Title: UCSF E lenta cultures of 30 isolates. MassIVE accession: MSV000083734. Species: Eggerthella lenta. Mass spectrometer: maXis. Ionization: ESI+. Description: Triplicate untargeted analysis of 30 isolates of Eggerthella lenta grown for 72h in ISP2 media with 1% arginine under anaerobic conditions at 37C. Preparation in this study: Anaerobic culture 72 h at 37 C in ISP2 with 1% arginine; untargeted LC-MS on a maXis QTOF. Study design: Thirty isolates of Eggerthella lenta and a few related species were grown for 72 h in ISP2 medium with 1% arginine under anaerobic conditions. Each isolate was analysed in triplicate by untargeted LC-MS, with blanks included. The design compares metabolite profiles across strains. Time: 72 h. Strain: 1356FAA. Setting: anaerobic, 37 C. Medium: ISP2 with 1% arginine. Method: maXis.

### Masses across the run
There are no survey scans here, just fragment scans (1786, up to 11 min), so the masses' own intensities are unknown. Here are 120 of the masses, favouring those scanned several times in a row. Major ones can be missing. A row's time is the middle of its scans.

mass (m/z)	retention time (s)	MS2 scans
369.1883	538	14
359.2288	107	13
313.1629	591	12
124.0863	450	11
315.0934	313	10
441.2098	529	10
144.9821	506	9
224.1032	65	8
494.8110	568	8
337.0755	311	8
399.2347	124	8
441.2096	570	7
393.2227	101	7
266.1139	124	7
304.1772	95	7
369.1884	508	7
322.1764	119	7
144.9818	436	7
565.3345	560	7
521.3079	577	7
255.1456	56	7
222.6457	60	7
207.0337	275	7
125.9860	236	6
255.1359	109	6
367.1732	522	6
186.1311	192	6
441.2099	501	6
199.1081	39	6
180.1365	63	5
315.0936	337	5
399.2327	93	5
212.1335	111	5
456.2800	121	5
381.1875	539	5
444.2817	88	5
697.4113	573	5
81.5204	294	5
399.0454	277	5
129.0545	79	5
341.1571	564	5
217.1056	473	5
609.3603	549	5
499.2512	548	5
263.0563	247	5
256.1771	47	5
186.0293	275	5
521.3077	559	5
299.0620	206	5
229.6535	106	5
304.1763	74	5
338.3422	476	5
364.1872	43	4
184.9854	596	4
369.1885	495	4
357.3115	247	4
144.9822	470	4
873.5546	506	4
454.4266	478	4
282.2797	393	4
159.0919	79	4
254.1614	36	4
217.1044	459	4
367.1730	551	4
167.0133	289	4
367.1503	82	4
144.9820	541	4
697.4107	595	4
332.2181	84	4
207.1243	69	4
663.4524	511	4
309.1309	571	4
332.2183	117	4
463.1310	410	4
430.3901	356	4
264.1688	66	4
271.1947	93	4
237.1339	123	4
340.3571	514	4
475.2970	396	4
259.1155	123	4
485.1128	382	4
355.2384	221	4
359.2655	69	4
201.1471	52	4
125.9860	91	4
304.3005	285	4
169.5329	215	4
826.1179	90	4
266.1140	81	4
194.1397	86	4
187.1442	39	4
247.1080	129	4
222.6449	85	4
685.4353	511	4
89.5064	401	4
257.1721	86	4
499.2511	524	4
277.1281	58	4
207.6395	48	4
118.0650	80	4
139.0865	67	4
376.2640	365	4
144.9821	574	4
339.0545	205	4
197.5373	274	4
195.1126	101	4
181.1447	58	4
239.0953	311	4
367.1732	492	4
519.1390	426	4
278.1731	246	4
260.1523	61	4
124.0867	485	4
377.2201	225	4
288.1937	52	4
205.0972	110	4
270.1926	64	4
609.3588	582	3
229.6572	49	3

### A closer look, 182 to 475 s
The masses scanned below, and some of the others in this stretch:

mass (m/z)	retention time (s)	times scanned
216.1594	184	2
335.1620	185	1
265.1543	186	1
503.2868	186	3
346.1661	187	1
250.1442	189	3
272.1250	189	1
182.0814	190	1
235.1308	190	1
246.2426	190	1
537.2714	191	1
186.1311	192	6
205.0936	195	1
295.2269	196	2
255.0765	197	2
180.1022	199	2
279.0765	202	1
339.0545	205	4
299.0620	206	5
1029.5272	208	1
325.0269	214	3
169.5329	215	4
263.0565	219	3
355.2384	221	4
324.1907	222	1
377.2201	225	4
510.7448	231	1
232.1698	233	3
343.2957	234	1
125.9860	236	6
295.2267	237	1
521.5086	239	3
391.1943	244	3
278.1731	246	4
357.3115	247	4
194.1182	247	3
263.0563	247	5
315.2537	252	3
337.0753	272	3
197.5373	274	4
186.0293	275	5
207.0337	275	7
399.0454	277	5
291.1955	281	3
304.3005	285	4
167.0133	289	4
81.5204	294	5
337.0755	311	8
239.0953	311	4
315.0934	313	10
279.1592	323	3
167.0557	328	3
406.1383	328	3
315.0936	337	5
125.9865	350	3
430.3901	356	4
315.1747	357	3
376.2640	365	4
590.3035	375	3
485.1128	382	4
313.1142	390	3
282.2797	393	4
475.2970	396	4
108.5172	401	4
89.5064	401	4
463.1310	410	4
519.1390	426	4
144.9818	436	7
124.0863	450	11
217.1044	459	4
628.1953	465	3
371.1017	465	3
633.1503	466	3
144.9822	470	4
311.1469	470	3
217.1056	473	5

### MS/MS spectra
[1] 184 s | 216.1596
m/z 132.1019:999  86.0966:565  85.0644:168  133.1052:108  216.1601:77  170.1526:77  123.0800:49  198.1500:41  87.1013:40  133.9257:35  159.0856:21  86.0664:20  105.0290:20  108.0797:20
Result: C11H22NO3+; most likely C11H21NO3 as [M+H]+. No structure assigned. Estimated probability 0.97.
Candidates for C11H21NO3 [M+H]+, with the chance of each:
- 0.05 4-methyl-2-(3-methylbutanoylamino)pentanoic acid, CC(C)CC(=O)NC(CC(C)C)C(=O)O (in silico)
- 0.05 4-methyl-2-(2-methylbutanoylamino)pentanoic acid, CCC(C)C(=O)NC(CC(C)C)C(=O)O
- 0.90 other
Assigned peaks:
- 85.0644: C5H9O+
- 86.0966: C5H12N+
- 123.0800: C8H11O+
- 132.1019: C6H14NO2+
- 198.1500: C11H20NO2+
- 216.1601: C11H22NO3+ (precursor)

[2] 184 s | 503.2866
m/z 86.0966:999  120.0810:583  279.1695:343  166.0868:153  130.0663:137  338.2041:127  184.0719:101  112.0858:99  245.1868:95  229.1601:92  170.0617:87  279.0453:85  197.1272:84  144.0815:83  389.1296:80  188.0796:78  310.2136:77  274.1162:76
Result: Best ion formula, uncertain: C26H39N4O6+. Estimated probability 0.60.
Assigned peaks:
- 86.0966: C5H12N+
- 120.0810: C8H10N+
- 130.0663: C9H8N+
- 144.0815: C10H10N+
- 166.0868: C9H12NO2+
- 184.0719: C7H10N3O3+
- 229.1601: C16H21O+
- 245.1868: C12H25N2O3+
- 279.1695: C15H23N2O3+
- 310.2136: C16H28N3O3+

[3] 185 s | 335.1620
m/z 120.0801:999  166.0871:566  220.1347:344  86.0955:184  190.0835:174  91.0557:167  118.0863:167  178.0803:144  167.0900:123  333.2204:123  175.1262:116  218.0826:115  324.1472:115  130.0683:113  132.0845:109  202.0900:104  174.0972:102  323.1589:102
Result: Best ion formula, uncertain: C17H23N2O5+. A better scan would help confirm this. Estimated probability 0.71.
Assigned peaks:
- 118.0863: C5H12NO2+
- 120.0801: C8H10N+
- 166.0871: C9H12NO2+
- 218.0826: C12H12NO3+
- 220.1347: C13H18NO2+

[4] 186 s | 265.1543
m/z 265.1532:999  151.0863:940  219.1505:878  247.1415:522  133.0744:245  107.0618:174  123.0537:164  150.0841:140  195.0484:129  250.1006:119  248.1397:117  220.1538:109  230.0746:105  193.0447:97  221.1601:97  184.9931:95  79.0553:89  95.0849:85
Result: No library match. No confident formula. Fragments with one fitting formula: 95.0849 C7H11+, 79.0553 C6H7+.

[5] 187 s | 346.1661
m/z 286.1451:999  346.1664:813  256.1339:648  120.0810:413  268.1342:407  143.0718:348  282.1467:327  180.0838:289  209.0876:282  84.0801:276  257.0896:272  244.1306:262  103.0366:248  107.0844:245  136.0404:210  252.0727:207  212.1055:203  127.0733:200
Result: Best ion formula, uncertain: C19H24NO5+.

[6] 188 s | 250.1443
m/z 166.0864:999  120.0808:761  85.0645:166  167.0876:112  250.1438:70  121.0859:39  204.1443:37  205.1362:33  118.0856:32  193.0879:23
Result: The ion is C14H20NO3+. Estimated probability 1.00. Class: Carboxylic acids and derivatives.
Assigned peaks:
- 85.0645: C5H9O+
- 120.0808: C8H10N+
- 166.0864: C9H12NO2+
- 250.1438: C14H20NO3+ (precursor)

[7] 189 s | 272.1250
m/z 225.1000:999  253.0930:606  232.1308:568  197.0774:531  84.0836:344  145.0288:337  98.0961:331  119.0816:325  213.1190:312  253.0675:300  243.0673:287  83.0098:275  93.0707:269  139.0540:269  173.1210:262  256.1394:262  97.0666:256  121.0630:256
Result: Best ion formula, uncertain: C14H19NNaO3+. This ion alone may not settle the call.

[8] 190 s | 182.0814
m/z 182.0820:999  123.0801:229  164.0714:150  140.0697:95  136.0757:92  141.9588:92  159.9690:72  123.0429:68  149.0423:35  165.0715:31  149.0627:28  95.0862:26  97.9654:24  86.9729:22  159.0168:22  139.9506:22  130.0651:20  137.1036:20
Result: C9H12NO3+; most likely C9H11NO3 as [M+H]+. No structure assigned. Estimated probability 0.87.
Candidates for C9H11NO3 [M+H]+, with the chance of each:
- 0.25 Adrenalone, CNCC(=O)c1ccc(O)c(O)c1
- 0.04 3-(1-ethenyl-3-oxopyrrolidin-2-yl)prop-2-enoic acid, C=CN1CCC(=O)C1C=CC(=O)O
- 0.71 other
Assigned peaks:
- 95.0862: C7H11+
- 123.0801: C8H11O+
- 136.0757: C8H10NO+
- 164.0714: C9H10NO2+
- 182.0820: C9H12NO3+ (precursor)

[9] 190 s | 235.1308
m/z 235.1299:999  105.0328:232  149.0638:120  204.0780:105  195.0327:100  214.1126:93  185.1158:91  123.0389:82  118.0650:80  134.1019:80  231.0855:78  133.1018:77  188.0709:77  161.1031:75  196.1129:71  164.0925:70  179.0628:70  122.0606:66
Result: The ion is C12H20NaO3+. This ion alone may not settle the call.

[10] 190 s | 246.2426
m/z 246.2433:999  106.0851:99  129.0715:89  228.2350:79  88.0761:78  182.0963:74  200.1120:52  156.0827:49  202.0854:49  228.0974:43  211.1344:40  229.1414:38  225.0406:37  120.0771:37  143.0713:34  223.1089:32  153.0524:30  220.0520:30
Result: Best ion formula, uncertain: C14H32NO2+.

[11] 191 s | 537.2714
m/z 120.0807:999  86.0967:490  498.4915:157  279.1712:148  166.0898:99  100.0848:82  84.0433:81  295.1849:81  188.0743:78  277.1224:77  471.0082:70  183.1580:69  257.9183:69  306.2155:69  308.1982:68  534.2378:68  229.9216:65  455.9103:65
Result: Best ion formula, uncertain: C29H37N4O6+. Estimated probability 0.60.
Assigned peaks:
- 86.0967: C5H12N+
- 120.0807: C8H10N+
- 277.1224: C19H17O2+
- 279.1712: C15H23N2O3+
- 308.1982: C16H26N3O3+

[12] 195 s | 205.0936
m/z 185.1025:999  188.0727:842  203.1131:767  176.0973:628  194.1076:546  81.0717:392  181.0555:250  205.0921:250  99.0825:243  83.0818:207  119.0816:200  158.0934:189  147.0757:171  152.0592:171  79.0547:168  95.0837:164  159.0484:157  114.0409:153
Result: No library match. No confident formula. Fragments with one fitting formula: 119.0816 C4H11N2O2+, 79.0547 C6H7+.

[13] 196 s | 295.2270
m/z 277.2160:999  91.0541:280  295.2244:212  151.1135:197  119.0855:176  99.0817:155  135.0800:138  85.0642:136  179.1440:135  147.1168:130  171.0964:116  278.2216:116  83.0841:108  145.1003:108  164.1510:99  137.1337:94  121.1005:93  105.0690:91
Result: The ion is C18H31O3+. Estimated probability 1.00.
Assigned peaks:
- 85.0642: C5H9O+
- 91.0541: C7H7+
- 119.0855: C9H11+
- 121.1005: C9H13+
- 135.0800: C9H11O+
- 137.1337: C10H17+
- 147.1168: C11H15+
- 179.1440: C12H19O+
- 277.2160: C18H29O2+
- 295.2244: C18H31O3+ (precursor)

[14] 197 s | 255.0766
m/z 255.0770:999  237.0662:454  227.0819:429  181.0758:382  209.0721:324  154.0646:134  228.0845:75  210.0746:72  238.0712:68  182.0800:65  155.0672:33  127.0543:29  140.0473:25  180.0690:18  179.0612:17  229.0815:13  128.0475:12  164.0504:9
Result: C14H11N2O3+; most likely C14H10N2O3 as [M+H]+. No structure assigned. Estimated probability 0.96.
Candidates for C14H10N2O3 [M+H]+, with the chance of each:
- 0.15 9H-Pyrido(3,4-b)indole-3-carboxylic acid, 1-acetyl-, CC(=O)c1nc(C(=O)O)cc2c1[nH]c1ccccc12
- 0.10 O=C(O)c1cc2c([nH]c3ccccc32)c(C=CO)n1 (in silico)
- 0.75 other
Assigned peaks:
- 127.0543: C10H7+
- 154.0646: C11H8N+
- 181.0758: C12H9N2+
- 209.0721: C13H9N2O+
- 227.0819: C13H11N2O2+
- 237.0662: C14H9N2O2+
- 255.0770: C14H11N2O3+ (precursor)

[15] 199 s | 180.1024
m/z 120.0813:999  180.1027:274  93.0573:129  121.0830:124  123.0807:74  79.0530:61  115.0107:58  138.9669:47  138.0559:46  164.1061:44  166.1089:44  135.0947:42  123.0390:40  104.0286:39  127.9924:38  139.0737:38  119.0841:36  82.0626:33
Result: C10H14NO2+; most likely C10H13NO2 as [M+H]+. No structure assigned. Estimated probability 0.96.
Candidates for C10H13NO2 [M+H]+, with the chance of each:
- 0.22 Methyl l-phenylalaninate, COC(=O)C(N)Cc1ccccc1
- 0.04 phenyl-alanine methyl ester, COC(=O)C(C)Nc1ccccc1
- 0.74 other
Assigned peaks:
- 93.0573: C6H7N+•
- 120.0813: C8H10N+
- 123.0807: C8H11O+
- 138.0559: C7H8NO2+
- 180.1027: C10H14NO2+ (precursor)

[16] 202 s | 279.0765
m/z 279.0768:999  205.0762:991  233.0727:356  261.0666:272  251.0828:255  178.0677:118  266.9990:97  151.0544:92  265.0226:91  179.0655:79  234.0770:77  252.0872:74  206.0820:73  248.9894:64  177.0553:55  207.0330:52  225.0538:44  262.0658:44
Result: C16H11N2O3+; most likely C16H10N2O3 as [M+H]+. No structure assigned. Estimated probability 0.92.
Candidates for C16H10N2O3 [M+H]+, with the chance of each:
- 0.16 1-(furan-3-yl)-9H-pyrido[3,4-b]indole-3-carboxylic acid, O=C(O)c1cc2c([nH]c3ccccc32)c(-c2ccoc2)n1
- 0.15 Dehydroxymethylflazine, O=C(O)c1cc2c([nH]c3ccccc32)c(-c2ccco2)n1
- 0.69 other
Assigned peaks:
- 151.0544: C12H7+
- 205.0762: C14H9N2+
- 225.0538: C14H9O3+
- 233.0727: C15H9N2O+
- 251.0828: C15H11N2O2+
- 261.0666: C16H9N2O2+
- 279.0768: C16H11N2O3+ (precursor)

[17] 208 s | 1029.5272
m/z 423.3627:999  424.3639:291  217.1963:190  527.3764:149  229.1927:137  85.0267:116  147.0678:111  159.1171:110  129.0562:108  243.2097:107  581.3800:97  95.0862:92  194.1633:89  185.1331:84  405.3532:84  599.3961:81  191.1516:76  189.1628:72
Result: Likely 3-(4'O-Malonyl)Rha(1-2)Gal(1-2)GluA-Soyasaponenol B( NMR), CC1OC(OC2C(OC3C(OC4CCC5(C)C(CCC6(C)C5CC=C5C7CC(C)(C)CC(O)C7(C)CCC56C)C4(C)CO)OC(C(=O)O)C(O)C3O)OC(CO)C(O)C2O)C(O)C(O)C1OC(=O)CC(=O)O or a close isomer (C51H80O21, [M+H]+). Estimated probability 0.75.
Assigned peaks:
- 95.0862: C7H11+
- 159.1171: C12H15+
- 185.1331: C14H17+
- 217.1963: C16H25+
- 243.2097: C18H27+
- 405.3532: C30H45+
- 423.3627: C30H47O+
- 599.3961: C36H55O7+

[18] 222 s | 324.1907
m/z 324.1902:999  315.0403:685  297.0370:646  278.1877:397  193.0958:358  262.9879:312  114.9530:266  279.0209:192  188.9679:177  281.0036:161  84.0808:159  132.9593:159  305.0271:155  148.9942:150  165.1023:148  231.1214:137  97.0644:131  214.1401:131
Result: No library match. No confident formula. Fragments with one fitting formula: 84.0808 C5H10N+.

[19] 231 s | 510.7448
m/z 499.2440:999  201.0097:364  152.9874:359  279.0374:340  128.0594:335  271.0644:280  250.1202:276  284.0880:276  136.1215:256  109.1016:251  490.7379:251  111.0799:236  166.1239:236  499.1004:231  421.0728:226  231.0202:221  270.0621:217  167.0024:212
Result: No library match. No confident formula. Losses from the precursor: HF to 490.7379. Fragments with one fitting formula: 166.1239 C10H16NO+, 109.1016 C8H13+.

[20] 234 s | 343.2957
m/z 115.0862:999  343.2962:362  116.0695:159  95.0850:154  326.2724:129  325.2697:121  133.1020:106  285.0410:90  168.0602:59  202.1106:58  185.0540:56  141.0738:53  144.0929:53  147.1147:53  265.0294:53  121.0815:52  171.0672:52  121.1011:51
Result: The ion is C19H39N2O3+. Estimated probability 0.98.
Assigned peaks:
- 95.0850: C7H11+
- 115.0862: C5H11N2O+
- 121.1011: C9H13+
- 133.1020: C10H13+
- 343.2962: C19H39N2O3+ (precursor)

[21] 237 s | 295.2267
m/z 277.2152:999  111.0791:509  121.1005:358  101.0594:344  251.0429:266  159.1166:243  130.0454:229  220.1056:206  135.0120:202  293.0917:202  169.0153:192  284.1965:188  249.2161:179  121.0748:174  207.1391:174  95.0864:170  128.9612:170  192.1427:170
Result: Best ion formula, uncertain: C18H31O3+. Some main peaks are unassigned, so the spectrum may be mixed.

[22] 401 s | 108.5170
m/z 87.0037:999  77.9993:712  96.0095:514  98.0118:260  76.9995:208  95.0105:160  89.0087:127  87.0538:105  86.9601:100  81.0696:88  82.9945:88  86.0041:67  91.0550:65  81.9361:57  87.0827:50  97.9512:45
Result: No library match. No confident formula.

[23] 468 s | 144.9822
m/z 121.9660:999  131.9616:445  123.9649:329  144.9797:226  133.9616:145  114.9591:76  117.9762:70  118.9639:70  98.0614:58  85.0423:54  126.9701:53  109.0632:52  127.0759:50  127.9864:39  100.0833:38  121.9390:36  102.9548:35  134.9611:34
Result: Likely inorganic or metal-containing ion. Estimated probability 0.80.

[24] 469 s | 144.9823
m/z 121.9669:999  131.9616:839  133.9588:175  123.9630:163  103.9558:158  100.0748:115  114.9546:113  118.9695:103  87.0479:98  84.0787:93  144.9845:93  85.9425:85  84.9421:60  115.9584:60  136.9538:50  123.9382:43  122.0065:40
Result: Likely inorganic or metal-containing ion. Estimated probability 0.80.

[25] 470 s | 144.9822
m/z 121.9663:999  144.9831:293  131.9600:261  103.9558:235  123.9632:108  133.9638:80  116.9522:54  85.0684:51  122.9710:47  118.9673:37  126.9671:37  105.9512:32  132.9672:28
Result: Likely inorganic or metal-containing ion. Estimated probability 0.80.

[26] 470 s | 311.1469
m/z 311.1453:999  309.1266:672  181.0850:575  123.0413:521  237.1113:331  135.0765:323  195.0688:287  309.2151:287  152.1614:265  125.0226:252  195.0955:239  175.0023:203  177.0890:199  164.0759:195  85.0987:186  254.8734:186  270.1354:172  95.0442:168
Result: Best ion formula, uncertain: C14H24NaO6+. A better scan would help confirm this.

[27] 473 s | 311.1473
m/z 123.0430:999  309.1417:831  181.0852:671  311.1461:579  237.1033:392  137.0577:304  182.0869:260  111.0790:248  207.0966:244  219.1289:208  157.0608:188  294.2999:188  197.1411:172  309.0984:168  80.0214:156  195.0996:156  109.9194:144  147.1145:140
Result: Best ion formula, uncertain: C14H24NaO6+. A better scan would help confirm this.

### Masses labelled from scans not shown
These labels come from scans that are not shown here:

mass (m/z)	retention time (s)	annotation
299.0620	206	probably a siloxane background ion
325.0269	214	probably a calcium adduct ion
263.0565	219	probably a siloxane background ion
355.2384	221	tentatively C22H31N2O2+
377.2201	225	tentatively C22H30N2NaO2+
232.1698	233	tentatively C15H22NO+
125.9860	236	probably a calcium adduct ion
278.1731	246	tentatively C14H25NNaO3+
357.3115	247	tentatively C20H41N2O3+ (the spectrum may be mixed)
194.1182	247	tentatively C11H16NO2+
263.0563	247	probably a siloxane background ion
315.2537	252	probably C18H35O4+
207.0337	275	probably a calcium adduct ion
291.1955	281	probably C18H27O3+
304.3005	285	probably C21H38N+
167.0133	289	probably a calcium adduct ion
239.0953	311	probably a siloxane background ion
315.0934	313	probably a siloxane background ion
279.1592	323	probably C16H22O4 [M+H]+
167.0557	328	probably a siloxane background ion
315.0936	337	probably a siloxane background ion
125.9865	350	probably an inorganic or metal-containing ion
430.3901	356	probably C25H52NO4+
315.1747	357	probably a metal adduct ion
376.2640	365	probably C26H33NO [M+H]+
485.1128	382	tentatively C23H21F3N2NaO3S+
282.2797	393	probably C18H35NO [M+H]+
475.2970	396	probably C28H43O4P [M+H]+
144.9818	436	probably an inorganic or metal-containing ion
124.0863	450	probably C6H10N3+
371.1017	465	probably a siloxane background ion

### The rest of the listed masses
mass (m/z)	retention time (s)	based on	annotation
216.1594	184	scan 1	probably C11H21NO3 [M+H]+
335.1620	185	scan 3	tentatively C17H23N2O5+
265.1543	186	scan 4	unlabelled
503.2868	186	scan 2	tentatively C26H39N4O6+
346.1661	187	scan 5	tentatively C19H24NO5+
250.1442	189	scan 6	C14H20NO3+
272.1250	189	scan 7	tentatively C14H19NNaO3+
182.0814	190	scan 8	probably C9H11NO3 [M+H]+
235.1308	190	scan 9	probably C12H20NaO3+
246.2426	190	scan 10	tentatively C14H32NO2+
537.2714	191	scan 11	tentatively C29H37N4O6+
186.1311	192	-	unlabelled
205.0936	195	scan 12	unlabelled
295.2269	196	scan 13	C18H31O3+
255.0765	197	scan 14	probably C14H10N2O3 [M+H]+
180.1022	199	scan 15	probably C10H13NO2 [M+H]+
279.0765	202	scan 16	probably C16H10N2O3 [M+H]+
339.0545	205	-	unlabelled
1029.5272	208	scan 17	likely 3-(4'O-Malonyl)Rha(1-2)Gal(1-2)GluA-Soyasaponenol B( NMR) or an isomer, C51H80O21 [M+H]+
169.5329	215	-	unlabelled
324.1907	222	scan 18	unlabelled
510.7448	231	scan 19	unlabelled
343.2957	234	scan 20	C19H39N2O3+
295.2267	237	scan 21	tentatively C18H31O3+ (the spectrum may be mixed)
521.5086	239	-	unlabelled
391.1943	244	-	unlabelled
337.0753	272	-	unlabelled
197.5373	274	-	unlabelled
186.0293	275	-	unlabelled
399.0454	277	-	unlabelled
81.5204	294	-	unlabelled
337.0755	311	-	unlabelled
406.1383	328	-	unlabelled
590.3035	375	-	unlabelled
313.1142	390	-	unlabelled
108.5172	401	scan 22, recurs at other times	unlabelled (perhaps background, or a peak's tail)
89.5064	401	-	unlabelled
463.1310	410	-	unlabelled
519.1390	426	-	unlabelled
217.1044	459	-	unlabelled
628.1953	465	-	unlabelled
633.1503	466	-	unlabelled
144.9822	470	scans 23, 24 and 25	probably an inorganic or metal-containing ion
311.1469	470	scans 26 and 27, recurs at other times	tentatively C14H24NaO6+ (perhaps background, or a peak's tail)
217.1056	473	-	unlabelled